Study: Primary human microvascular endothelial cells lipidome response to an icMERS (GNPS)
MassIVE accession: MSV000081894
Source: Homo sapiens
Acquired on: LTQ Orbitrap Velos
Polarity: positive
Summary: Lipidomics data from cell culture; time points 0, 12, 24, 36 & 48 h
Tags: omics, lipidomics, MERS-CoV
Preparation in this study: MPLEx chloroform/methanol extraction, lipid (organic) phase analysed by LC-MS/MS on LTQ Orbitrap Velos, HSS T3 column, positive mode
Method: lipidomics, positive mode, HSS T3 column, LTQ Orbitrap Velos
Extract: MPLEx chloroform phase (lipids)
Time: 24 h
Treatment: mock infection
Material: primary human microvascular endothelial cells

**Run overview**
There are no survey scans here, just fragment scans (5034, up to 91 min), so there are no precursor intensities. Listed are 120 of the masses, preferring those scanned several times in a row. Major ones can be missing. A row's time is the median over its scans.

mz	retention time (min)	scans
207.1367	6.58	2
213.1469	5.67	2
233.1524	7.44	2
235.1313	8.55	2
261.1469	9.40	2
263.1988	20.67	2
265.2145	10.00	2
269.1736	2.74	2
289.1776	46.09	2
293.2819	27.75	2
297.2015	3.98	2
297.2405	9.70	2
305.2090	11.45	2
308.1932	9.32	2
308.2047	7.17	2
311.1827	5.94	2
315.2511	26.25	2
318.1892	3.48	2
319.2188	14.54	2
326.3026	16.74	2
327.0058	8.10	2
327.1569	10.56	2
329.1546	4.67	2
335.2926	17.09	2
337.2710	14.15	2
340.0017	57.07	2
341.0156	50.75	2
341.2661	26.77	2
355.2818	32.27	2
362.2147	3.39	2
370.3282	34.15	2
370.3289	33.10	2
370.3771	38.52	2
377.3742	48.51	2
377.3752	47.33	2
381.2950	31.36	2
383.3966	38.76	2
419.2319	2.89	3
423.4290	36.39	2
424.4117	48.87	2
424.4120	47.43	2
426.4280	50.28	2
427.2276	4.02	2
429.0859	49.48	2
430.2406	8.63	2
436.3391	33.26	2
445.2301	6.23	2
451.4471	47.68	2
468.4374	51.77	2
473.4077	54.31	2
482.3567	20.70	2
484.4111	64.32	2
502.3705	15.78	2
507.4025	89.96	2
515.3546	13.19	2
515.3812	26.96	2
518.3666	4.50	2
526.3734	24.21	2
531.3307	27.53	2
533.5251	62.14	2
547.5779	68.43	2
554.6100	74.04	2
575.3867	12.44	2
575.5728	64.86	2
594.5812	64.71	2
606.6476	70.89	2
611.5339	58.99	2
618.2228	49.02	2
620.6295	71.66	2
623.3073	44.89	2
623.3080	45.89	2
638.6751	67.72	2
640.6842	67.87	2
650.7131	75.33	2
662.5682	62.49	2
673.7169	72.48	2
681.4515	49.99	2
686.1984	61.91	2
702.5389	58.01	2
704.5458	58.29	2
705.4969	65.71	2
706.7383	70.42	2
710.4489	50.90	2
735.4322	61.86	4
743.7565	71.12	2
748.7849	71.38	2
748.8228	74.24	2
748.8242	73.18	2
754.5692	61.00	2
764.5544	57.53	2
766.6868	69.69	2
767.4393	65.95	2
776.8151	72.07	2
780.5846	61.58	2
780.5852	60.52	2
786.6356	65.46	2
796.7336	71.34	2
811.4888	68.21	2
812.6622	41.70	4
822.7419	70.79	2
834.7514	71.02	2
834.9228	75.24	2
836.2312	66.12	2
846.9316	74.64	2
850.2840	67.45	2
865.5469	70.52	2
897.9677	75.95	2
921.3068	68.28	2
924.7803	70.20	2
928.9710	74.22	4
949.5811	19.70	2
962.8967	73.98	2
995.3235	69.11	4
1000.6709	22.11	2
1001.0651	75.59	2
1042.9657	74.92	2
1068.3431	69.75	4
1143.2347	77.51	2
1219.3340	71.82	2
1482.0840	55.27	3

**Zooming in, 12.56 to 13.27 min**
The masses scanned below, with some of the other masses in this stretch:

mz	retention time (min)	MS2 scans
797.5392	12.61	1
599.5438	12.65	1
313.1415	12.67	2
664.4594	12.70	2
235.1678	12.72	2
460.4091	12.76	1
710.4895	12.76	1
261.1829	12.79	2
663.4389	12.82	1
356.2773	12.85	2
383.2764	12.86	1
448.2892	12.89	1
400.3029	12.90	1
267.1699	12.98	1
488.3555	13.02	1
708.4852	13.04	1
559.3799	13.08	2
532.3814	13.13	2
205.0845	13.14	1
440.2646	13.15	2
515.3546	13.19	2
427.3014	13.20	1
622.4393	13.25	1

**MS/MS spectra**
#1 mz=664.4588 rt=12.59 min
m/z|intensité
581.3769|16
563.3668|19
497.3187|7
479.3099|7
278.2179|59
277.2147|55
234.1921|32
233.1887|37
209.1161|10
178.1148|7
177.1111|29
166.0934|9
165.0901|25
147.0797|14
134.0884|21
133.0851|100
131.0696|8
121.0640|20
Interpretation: [M+NH4]+ of C34H62O11; a weak lead is Oxtoxynol-10, CC(C)(C)CC(C)(C)c1ccc(OCCOCCOCCOCCOCCOCCOCCOCCOCCOCCO)cc1 or something close to it. Class: Benzene and substituted derivatives.
Peak assignments:
  121.0640 = C8H9O+
  131.0696 = C6H11O3+
  133.0851 = C6H13O3+
  147.0797 = C10H11O+
  165.0901 = C10H13O2+
  177.1111 = C8H17O4+
  209.1161 = C12H17O3+
  233.1887 = C16H25O+
  277.2147 = C18H29O2+
Structure candidates for C34H62O11 [M+NH4]+, most likely first:
  0.36 Oxtoxynol-10, CC(C)(C)CC(C)(C)c1ccc(OCCOCCOCCOCCOCCOCCOCCOCCOCCOCCO)cc1
  0.08 CCCCCCCCc1ccc(OCCOCCOCCOCCOCCOCCOCCOCCOCCOCCO)cc1
  0.05 CCCCCC(C)(C)c1ccc(OCCOCCOCCOCCOCCOCCOCCOCCOCCOCCO)cc1
  0.51 none of these

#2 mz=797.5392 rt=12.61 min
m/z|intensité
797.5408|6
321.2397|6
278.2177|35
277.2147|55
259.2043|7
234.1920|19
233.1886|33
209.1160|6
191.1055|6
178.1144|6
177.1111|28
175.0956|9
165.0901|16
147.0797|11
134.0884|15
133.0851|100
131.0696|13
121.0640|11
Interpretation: Tentative composition C40H78NO14+. What was isolated is the M+1 isotope of that ion.

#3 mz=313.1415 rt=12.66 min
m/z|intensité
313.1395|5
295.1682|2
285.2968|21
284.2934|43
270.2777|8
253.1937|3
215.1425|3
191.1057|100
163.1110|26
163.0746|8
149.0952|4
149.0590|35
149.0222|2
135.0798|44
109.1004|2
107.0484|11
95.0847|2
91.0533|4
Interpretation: Ion C19H21O4+, likely [M+H]+ of C19H20O4; structure open.
Peak assignments:
  107.0484 = C7H7O+
  135.0798 = C9H11O+ (C10H10O3 lost)
  149.0590 = C9H9O2+ (C10H12O2 lost)
  163.0746 = C10H11O2+ (C9H10O2 lost)
  163.1110 = C11H15O+ (C8H6O3 lost)
  191.1057 = C12H15O2+ (C7H6O2 lost)
  313.1395 = precursor

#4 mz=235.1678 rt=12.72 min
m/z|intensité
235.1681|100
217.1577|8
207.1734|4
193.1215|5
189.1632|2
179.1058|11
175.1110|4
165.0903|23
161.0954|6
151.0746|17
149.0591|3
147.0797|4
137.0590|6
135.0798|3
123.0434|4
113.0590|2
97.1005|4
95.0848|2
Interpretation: Ion C15H23O2+, likely [M+H]+ of C15H22O2; structure open. Class: Organooxygen compounds.
Peak assignments:
  95.0848 = C7H11+ (C8H12O2 lost)
  97.1005 = C7H13+ (C8H10O2 lost)
  113.0590 = C6H9O2+ (C9H14 lost)
  123.0434 = C7H7O2+ (C8H16 lost)
  135.0798 = C9H11O+ (C6H12O lost)
  137.0590 = C8H9O2+ (C7H14 lost)
  147.0797 = C10H11O+ (C5H12O lost)
  149.0591 = C9H9O2+ (C6H14 lost)
  151.0746 = C9H11O2+ (C6H12 lost)
  161.0954 = C11H13O+ (C4H10O lost)
  165.0903 = C10H13O2+ (C5H10 lost)
  175.1110 = C12H15O+ (C3H8O lost)
  179.1058 = C11H15O2+ (C4H8 lost)
  189.1632 = C14H21+ (CH2O2 lost)
  193.1215 = C12H17O2+ (C3H6 lost)
  207.1734 = C14H23O+ (CO lost)
  217.1577 = C15H21O+ (H2O lost)
  235.1681 = precursor

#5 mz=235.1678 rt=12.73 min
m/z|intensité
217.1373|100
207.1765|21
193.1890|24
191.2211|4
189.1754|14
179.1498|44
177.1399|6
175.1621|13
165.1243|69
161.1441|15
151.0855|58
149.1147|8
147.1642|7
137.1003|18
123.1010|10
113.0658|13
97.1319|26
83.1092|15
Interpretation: Composition C15H23O2+; not identified further. This scan alone may not settle the call. Some main peaks are unassigned, so the spectrum may be mixed.

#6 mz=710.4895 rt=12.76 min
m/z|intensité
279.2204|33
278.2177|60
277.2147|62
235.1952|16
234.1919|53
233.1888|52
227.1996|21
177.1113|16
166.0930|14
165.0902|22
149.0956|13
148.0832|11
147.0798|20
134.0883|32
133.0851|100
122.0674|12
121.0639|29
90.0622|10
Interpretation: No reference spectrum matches. No confident formula. By mass alone: 149.0956 C10H13O+, 133.0851 C6H13O3+, 121.0639 C8H9O+. Often a marker: 133.0851 (polyethylene glycol unit); isomers are possible.

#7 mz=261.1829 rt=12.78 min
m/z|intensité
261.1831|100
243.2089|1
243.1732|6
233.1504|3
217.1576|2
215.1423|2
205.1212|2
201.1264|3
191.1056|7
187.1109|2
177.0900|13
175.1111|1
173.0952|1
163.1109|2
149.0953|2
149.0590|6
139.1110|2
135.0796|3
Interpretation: Ion C17H25O2+, likely [M+H]+ of C17H24O2; structure open.
Peak assignments:
  135.0796 = C9H11O+ (C8H14O lost)
  139.1110 = C9H15O+ (C8H10O lost)
  149.0590 = C9H9O2+ (C8H16 lost)
  149.0953 = C10H13O+ (C7H12O lost)
  163.1109 = C11H15O+ (C6H10O lost)
  173.0952 = C12H13O+ (C5H12O lost)
  175.1111 = C12H15O+ (C5H10O lost)
  177.0900 = C11H13O2+ (C6H12 lost)
  187.1109 = C13H15O+ (C4H10O lost)
  191.1056 = C12H15O2+ (C5H10 lost)
  201.1264 = C14H17O+ (C3H8O lost)
  205.1212 = C13H17O2+ (C4H8 lost)
  215.1423 = C15H19O+ (C2H6O lost)
  217.1576 = C15H21O+ (C2H4O lost)
  243.1732 = C17H23O+ (H2O lost)
  261.1831 = precursor

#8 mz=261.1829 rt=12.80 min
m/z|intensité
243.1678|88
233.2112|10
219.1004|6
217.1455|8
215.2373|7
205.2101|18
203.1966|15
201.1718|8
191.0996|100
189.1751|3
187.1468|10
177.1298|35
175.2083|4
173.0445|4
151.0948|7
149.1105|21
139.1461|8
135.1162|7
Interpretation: Tentative composition C17H25O2+. Some main peaks are unassigned, so the spectrum may be mixed.

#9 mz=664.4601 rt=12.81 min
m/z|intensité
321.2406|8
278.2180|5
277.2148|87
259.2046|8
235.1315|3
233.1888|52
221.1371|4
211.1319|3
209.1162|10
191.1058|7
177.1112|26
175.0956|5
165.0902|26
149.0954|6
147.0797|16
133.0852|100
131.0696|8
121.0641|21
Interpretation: Ion C34H66NO11+, likely [M+NH4]+ of C34H62O11; structure open.
Peak assignments:
  121.0641 = C8H9O+
  131.0696 = C6H11O3+
  133.0852 = C6H13O3+
  147.0797 = C10H11O+
  149.0954 = C10H13O+
  165.0902 = C10H13O2+
  175.0956 = C8H15O4+
  177.1112 = C8H17O4+
  191.1058 = C12H15O2+
  209.1162 = C12H17O3+
  221.1371 = C10H21O5+
  233.1888 = C16H25O+
  259.2046 = C18H27O+
  277.2148 = C18H29O2+
  321.2406 = C20H33O3+
Structure candidates for C34H62O11 [M+NH4]+, most likely first:
  0.47 Oxtoxynol-10, CC(C)(C)CC(C)(C)c1ccc(OCCOCCOCCOCCOCCOCCOCCOCCOCCOCCO)cc1
  0.09 CCCCCCCCc1ccc(OCCOCCOCCOCCOCCOCCOCCOCCOCCOCCO)cc1
  0.03 CCCCCC(C)(C)c1ccc(OCCOCCOCCOCCOCCOCCOCCOCCOCCOCCO)cc1
  0.41 none of these

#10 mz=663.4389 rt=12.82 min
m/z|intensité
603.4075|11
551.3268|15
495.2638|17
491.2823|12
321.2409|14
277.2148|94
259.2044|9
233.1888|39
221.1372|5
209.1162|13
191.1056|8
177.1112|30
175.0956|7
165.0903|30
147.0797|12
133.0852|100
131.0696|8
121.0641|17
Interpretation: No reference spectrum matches. No confident formula. By mass alone: 165.0903 C10H13O2+, 133.0852 C6H13O3+, 131.0696 C6H11O3+, 121.0641 C8H9O+. Often a marker: 133.0852 (polyethylene glycol unit); isomers are possible.

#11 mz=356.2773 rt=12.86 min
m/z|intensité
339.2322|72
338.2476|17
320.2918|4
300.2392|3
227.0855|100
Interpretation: Composition C20H38NO4+; not identified further. This scan alone may not settle the call. Some main peaks are unassigned, so the spectrum may be mixed.

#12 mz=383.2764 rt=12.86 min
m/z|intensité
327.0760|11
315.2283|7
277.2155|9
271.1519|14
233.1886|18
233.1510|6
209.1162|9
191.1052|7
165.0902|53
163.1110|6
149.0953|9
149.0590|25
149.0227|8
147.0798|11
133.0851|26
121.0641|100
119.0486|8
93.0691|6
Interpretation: Likely Triton X-45(n=4), CC(C)(C)CC(C)(C)c1ccc(OCCOCCOCCOCCO)cc1 (C22H38O5, [M+H]+).
Peak assignments:
  93.0691 = C7H9+
  119.0486 = C8H7O+
  121.0641 = C8H9O+
  147.0798 = C10H11O+
  149.0227 = C8H5O3+
  149.0590 = C9H9O2+
  149.0953 = C10H13O+
  163.1110 = C11H15O+
  165.0902 = C10H13O2+
  191.1052 = C12H15O2+
  209.1162 = C12H17O3+ (C10H22O2 lost)
  233.1886 = C16H25O+ from *CCOc1ccc(C(C)(C)CC(C)(C)C)cc1
  271.1519 = C14H23O5+ from *c1ccc(OCCOCCOCCOCCO)cc1
  277.2155 = C18H29O2+ from *CCOCCOc1ccc(C(C)(C)CC(C)(C)C)cc1
Structure candidates for C22H38O5 [M+H]+, most likely first:
  0.74 Triton X-45(n=4), CC(C)(C)CC(C)(C)c1ccc(OCCOCCOCCOCCO)cc1
  0.26 none of these

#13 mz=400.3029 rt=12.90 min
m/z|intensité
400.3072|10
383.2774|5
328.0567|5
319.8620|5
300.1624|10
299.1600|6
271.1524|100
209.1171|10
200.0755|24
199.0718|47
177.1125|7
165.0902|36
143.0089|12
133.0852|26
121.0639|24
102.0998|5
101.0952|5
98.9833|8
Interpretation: Appears at about the same time as scan 12, and the two masses fit one molecule, C22H38O5, as [M+H]+ there and [M+NH4]+ here. Tentatively Triton X-45(n=4), CC(C)(C)CC(C)(C)c1ccc(OCCOCCOCCOCCO)cc1 (C22H38O5, [M+NH4]+).
Peak assignments:
  101.0952 = C6H13O+
  121.0639 = C8H9O+
  165.0902 = C10H13O2+
  271.1524 = C14H23O5+ (C8H19N lost)
  383.2774 = C22H39O5+ (NH3 lost)
  400.3072 = precursor
Structure candidates for C22H38O5 [M+NH4]+, most likely first:
  0.70 Triton X-45(n=4), CC(C)(C)CC(C)(C)c1ccc(OCCOCCOCCOCCO)cc1
  0.30 none of these

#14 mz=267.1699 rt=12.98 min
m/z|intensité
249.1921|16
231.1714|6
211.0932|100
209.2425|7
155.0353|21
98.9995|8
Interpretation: Composition C12H28O4P+; not identified further. This scan alone may not settle the call. Some main peaks are unassigned, so the spectrum may be mixed.

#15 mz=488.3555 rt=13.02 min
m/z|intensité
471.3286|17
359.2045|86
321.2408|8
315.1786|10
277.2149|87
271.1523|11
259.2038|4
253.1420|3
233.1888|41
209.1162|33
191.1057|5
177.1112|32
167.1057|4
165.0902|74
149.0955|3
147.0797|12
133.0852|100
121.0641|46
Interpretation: Likely CC(C)(C)CC(C)(C)c1ccc(OCCOCCOCCOCCOCCOCCO)cc1 (C26H46O7, [M+NH4]+).
Peak assignments:
  121.0641 = C8H9O+
  147.0797 = C10H11O+
  165.0902 = C10H13O2+
  191.1057 = C12H15O2+
  209.1162 = C12H17O3+
  233.1888 = C16H25O+ from *CCOc1ccc(C(C)(C)CC(C)(C)C)cc1
  271.1523 = C14H23O5+
  315.1786 = C16H27O6+ (C10H23NO lost)
  359.2045 = C18H31O7+ from *c1ccc(OCCOCCOCCOCCOCCOCCO)cc1
  471.3286 = C26H47O7+ (NH3 lost)
Structure candidates for C26H46O7 [M+NH4]+, most likely first:
  0.73 CC(C)(C)CC(C)(C)c1ccc(OCCOCCOCCOCCOCCOCCO)cc1
  0.27 none of these

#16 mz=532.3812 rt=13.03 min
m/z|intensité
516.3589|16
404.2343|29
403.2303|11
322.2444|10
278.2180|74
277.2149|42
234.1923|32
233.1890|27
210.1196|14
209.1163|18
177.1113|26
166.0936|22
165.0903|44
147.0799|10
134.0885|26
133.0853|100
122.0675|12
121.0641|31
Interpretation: Ion C28H54NO8+, likely [M+NH4]+ of C28H50O8; structure open. Class: Benzene and substituted derivatives.
Peak assignments:
  121.0641 = C8H9O+
  147.0799 = C10H11O+
  165.0903 = C10H13O2+
  209.1163 = C12H17O3+
  233.1890 = C16H25O+
  277.2149 = C18H29O2+
  403.2303 = C20H35O8+ (C8H19N lost)
Structure candidates for C28H50O8 [M+NH4]+, most likely first:
  0.54 CC(C)(C)CC(C)(C)c1ccc(OCCOCCOCCOCCOCCOCCOCCO)cc1
  0.03 CCCCCC(C)(C)c1ccc(OCCOCCOCCOCCOCCOCCOCCO)cc1
  0.43 none of these

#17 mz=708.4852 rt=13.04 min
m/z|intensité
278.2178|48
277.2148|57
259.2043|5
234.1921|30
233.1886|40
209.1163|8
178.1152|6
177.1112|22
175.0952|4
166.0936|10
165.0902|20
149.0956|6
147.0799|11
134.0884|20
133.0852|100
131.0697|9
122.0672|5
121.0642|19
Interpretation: [M+NH4]+ of C36H66O12; a weak lead is CCCCCCCCc1ccc(OCCOCCOCCOCCOCCOCCOCCOCCOCCOCCOCCO)cc1 or something close to it.
Peak assignments:
  121.0642 = C8H9O+
  131.0697 = C6H11O3+
  133.0852 = C6H13O3+
  147.0799 = C10H11O+
  149.0956 = C10H13O+
  165.0902 = C10H13O2+
  175.0952 = C8H15O4+
  177.1112 = C8H17O4+
  209.1163 = C12H17O3+
  233.1886 = C16H25O+
  259.2043 = C18H27O+
  277.2148 = C18H29O2+
Structure candidates for C36H66O12 [M+NH4]+, most likely first:
  0.21 CCCCCCCCc1ccc(OCCOCCOCCOCCOCCOCCOCCOCCOCCOCCOCCO)cc1
  0.19 Octoxynol-11, CC(C)(C)CC(C)(C)c1ccc(OCCOCCOCCOCCOCCOCCOCCOCCOCCOCCOCCO)cc1
  0.60 none of these

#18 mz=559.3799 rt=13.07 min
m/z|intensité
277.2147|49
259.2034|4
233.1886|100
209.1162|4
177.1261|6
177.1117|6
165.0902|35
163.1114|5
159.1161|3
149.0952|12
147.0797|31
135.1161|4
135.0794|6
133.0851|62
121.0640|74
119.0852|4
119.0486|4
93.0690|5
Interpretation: Composition C30H55O9+; not identified further.
Peak assignments:
  93.0690 = C7H9+
  119.0486 = C8H7O+
  121.0640 = C8H9O+
  133.0851 = C6H13O3+
  135.0794 = C9H11O+
  147.0797 = C10H11O+
  149.0952 = C10H13O+
  163.1114 = C11H15O+
  165.0902 = C10H13O2+
  177.1117 = C8H17O4+
  177.1261 = C12H17O+
  209.1162 = C12H17O3+
  233.1886 = C16H25O+
  277.2147 = C18H29O2+

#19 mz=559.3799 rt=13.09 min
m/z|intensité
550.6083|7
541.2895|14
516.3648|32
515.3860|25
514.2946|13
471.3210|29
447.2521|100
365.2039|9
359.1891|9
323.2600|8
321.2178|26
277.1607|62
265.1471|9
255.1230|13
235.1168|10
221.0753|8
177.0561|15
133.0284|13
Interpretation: Composition C30H55O9+; not identified further. This scan alone may not settle the call. Some main peaks are unassigned, so the spectrum may be mixed.

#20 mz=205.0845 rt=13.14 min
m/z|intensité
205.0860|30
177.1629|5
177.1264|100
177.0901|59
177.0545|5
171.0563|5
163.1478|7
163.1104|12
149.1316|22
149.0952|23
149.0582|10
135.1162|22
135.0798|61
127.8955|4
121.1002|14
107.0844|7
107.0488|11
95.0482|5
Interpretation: Tentative composition C12H13O3+.
Peak assignments:
  95.0482 = C6H7O+ (C6H6O2 lost)
  107.0488 = C7H7O+ (C5H6O2 lost)
  107.0844 = C8H11+ (C4H2O3 lost)
  121.1002 = C9H13+ (C3O3 lost)
  135.0798 = C9H11O+ (C3H2O2 lost)
  149.0582 = C9H9O2+ (C3H4O lost)
  149.0952 = C10H13O+ (C2O2 lost)
  177.0545 = C10H9O3+ (C2H4 lost)
  177.0901 = C11H13O2+ (CO lost)
  205.0860 = precursor

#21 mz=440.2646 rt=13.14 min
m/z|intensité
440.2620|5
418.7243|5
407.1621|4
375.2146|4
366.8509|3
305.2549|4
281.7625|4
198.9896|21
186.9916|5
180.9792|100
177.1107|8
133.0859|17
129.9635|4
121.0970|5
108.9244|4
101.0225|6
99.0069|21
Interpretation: Tentatively Docusate, CCCCC(CC)COC(=O)CC(C(=O)OCC(CC)CCCC)S(=O)(=O)O (C20H38O7S, [M+NH4]+).
Peak assignments:
  99.0069 = C4H3O3+
  101.0225 = C4H5O3+
  133.0859 = C6H13O3+
  177.1107 = C8H17O4+
  180.9792 = C4H5O6S+
  198.9896 = C4H7O7S+
  440.2620 = precursor
Structure candidates for C20H38O7S [M+NH4]+, most likely first:
  0.63 Docusate, CCCCC(CC)COC(=O)CC(C(=O)OCC(CC)CCCC)S(=O)(=O)O
  0.07 1,4-dioctoxy-1,4-dioxobutane-2-sulfonic acid, CCCCCCCCOC(=O)CC(C(=O)OCCCCCCCC)S(=O)(=O)O
  0.04 1,4-di(octan-3-yloxy)-1,4-dioxobutane-2-sulfonic acid, CCCCCC(CC)OC(=O)CC(C(=O)OC(CC)CCCCC)S(=O)(=O)O
  0.04 4-hexadecoxy-4-oxo-3-sulfobutanoic acid, CCCCCCCCCCCCCCCCOC(=O)C(CC(=O)O)S(=O)(=O)O
  0.03 1,4-di(octan-4-yloxy)-1,4-dioxobutane-2-sulfonic acid, CCCCC(CCC)OC(=O)CC(C(=O)OC(CCC)CCCC)S(=O)(=O)O
  0.19 none of these

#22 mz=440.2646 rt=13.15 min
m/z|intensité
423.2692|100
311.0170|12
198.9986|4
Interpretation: Composition C20H42NO7S+; not identified further. This scan alone may not settle the call. Some main peaks are unassigned, so the spectrum may be mixed.

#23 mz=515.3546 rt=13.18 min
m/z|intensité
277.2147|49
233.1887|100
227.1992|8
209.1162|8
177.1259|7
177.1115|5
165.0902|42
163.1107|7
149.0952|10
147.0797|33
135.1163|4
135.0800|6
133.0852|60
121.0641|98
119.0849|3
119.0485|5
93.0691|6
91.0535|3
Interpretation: Tentatively CC(C)(C)CC(C)(C)c1ccc(OCCOCCOCCOCCOCCOCCOCCO)cc1 (C28H50O8, [M+H]+).
Peak assignments:
  93.0691 = C7H9+
  119.0485 = C8H7O+
  121.0641 = C8H9O+
  135.0800 = C9H11O+
  135.1163 = C10H15+
  147.0797 = C10H11O+
  149.0952 = C10H13O+
  163.1107 = C11H15O+
  165.0902 = C10H13O2+
  177.1259 = C12H17O+
  209.1162 = C12H17O3+
  227.1992 = C14H27O2+
  233.1887 = C16H25O+
  277.2147 = C18H29O2+
Structure candidates for C28H50O8 [M+H]+, most likely first:
  0.66 CC(C)(C)CC(C)(C)c1ccc(OCCOCCOCCOCCOCCOCCOCCO)cc1
  0.03 CCCCCCCCc1ccc(OCCOCCOCCOCCOCCOCCOCCO)cc1
  0.31 none of these

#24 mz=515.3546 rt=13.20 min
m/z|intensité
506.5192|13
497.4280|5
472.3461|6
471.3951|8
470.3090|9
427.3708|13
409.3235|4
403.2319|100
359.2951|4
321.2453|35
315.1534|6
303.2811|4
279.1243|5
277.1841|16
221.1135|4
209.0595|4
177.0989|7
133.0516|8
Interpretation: Tentatively CC(C)(C)CC(C)(C)c1ccc(OCCOCCOCCOCCOCCOCCOCCO)cc1 (C28H50O8, [M+H]+). This scan alone may not settle the call.
Peak assignments:
  403.2319 = C20H35O8+ (C8H16 lost)
Structure candidates for C28H50O8 [M+H]+, most likely first:
  0.61 CC(C)(C)CC(C)(C)c1ccc(OCCOCCOCCOCCOCCOCCOCCO)cc1
  0.03 CCCCCCCCc1ccc(OCCOCCOCCOCCOCCOCCOCCO)cc1
  0.36 none of these

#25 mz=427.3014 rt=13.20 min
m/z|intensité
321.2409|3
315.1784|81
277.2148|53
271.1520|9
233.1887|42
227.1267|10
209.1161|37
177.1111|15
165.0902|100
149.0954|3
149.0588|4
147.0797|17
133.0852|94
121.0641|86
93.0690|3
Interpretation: Tentatively CC(C)(C)CC(C)(C)c1ccc(OCCOCCOCCOCCOCCO)cc1 (C24H42O6, [M+H]+).
Peak assignments:
  121.0641 = C8H9O+
  147.0797 = C10H11O+
  165.0902 = C10H13O2+
  209.1161 = C12H17O3+
  227.1267 = C12H19O4+
  233.1887 = C16H25O+ (C8H18O5 lost)
  271.1520 = C14H23O5+ (C10H20O lost)
  277.2148 = C18H29O2+ (C6H14O4 lost)
  315.1784 = C16H27O6+ (C8H16 lost)
Structure candidates for C24H42O6 [M+H]+, most likely first:
  0.69 CC(C)(C)CC(C)(C)c1ccc(OCCOCCOCCOCCOCCO)cc1
  0.04 CCCCCC(C)(C)c1ccc(OCCOCCOCCOCCOCCO)cc1
  0.27 none of these

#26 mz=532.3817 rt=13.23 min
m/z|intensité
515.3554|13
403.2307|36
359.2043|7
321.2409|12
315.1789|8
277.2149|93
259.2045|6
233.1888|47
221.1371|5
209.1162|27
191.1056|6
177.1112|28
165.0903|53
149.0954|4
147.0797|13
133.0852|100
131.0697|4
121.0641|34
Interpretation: Likely CC(C)(C)CC(C)(C)c1ccc(OCCOCCOCCOCCOCCOCCOCCO)cc1 (C28H50O8, [M+NH4]+). Class: Benzene and substituted derivatives.
Peak assignments:
  121.0641 = C8H9O+
  147.0797 = C10H11O+
  149.0954 = C10H13O+
  165.0903 = C10H13O2+
  191.1056 = C12H15O2+
  209.1162 = C12H17O3+
  233.1888 = C16H25O+ from *CCOc1ccc(C(C)(C)CC(C)(C)C)cc1
  259.2045 = C18H27O+
  277.2149 = C18H29O2+ from *CCOCCOc1ccc(C(C)(C)CC(C)(C)C)cc1
  315.1789 = C16H27O6+
  359.2043 = C18H31O7+ (C10H23NO lost)
  403.2307 = C20H35O8+ from *c1ccc(OCCOCCOCCOCCOCCOCCOCCO)cc1
  515.3554 = C28H51O8+ (NH3 lost)
Structure candidates for C28H50O8 [M+NH4]+, most likely first:
  0.74 CC(C)(C)CC(C)(C)c1ccc(OCCOCCOCCOCCOCCOCCOCCO)cc1
  0.26 none of these

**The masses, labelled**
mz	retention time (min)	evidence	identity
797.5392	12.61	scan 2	perhaps an isotope peak of C40H78NO14+
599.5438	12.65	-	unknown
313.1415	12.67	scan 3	probably C19H20O4 [M+H]+
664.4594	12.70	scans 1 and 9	tentatively Oxtoxynol-10 or an isomer, C34H62O11 [M+NH4]+, usually a lab contaminant
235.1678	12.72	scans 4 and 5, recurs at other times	probably C15H22O2 [M+H]+ (perhaps background, or a peak's tail)
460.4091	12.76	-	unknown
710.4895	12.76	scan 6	unknown
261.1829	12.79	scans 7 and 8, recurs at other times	probably C17H24O2 [M+H]+ (perhaps background, or a peak's tail)
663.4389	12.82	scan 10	unknown
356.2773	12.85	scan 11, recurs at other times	probably C20H38NO4+ (the spectrum may be mixed) (perhaps background, or a peak's tail)
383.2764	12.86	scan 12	likely Triton X-45(n=4), C22H38O5 [M+H]+, usually a lab contaminant
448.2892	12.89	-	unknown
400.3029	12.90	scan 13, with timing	probably [M+NH4]+ of the molecule that gives 383.2764 (likely Triton X-45(n=4)), usually a lab contaminant
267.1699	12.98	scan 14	probably C12H28O4P+ (the spectrum may be mixed)
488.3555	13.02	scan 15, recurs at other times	likely CC(C)(C)CC(C)(C)c1ccc(OCCOCCOCCOCCOCCOCCO)cc1, C26H46O7 [M+NH4]+, usually a lab contaminant (perhaps background, or a peak's tail)
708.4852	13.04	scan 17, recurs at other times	tentatively CCCCCCCCc1ccc(OCCOCCOCCOCCOCCOCCOCCOCCOCCOCCOCCO)cc1 or an isomer, C36H66O12 [M+NH4]+, usually a lab contaminant (perhaps background, or a peak's tail)
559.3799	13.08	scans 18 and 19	C30H55O9+
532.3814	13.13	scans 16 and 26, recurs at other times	likely CC(C)(C)CC(C)(C)c1ccc(OCCOCCOCCOCCOCCOCCOCCO)cc1, C28H50O8 [M+NH4]+, usually a lab contaminant (perhaps background, or a peak's tail)
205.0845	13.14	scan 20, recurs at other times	tentatively C12H13O3+ (perhaps background, or a peak's tail)
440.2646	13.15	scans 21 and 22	tentatively Docusate, C20H38O7S [M+NH4]+, usually a lab contaminant
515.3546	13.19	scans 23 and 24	tentatively CC(C)(C)CC(C)(C)c1ccc(OCCOCCOCCOCCOCCOCCOCCO)cc1, C28H50O8 [M+H]+, usually a lab contaminant
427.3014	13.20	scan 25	tentatively CC(C)(C)CC(C)(C)c1ccc(OCCOCCOCCOCCOCCO)cc1, C24H42O6 [M+H]+, usually a lab contaminant
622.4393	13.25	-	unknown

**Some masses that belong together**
- At 12.86 min, 2 masses probably come from one molecule, likely Triton X-45(n=4) (C22H38O5), usually a lab contaminant: 383.2764 [M+H]+ and 400.3029 [M+NH4]+.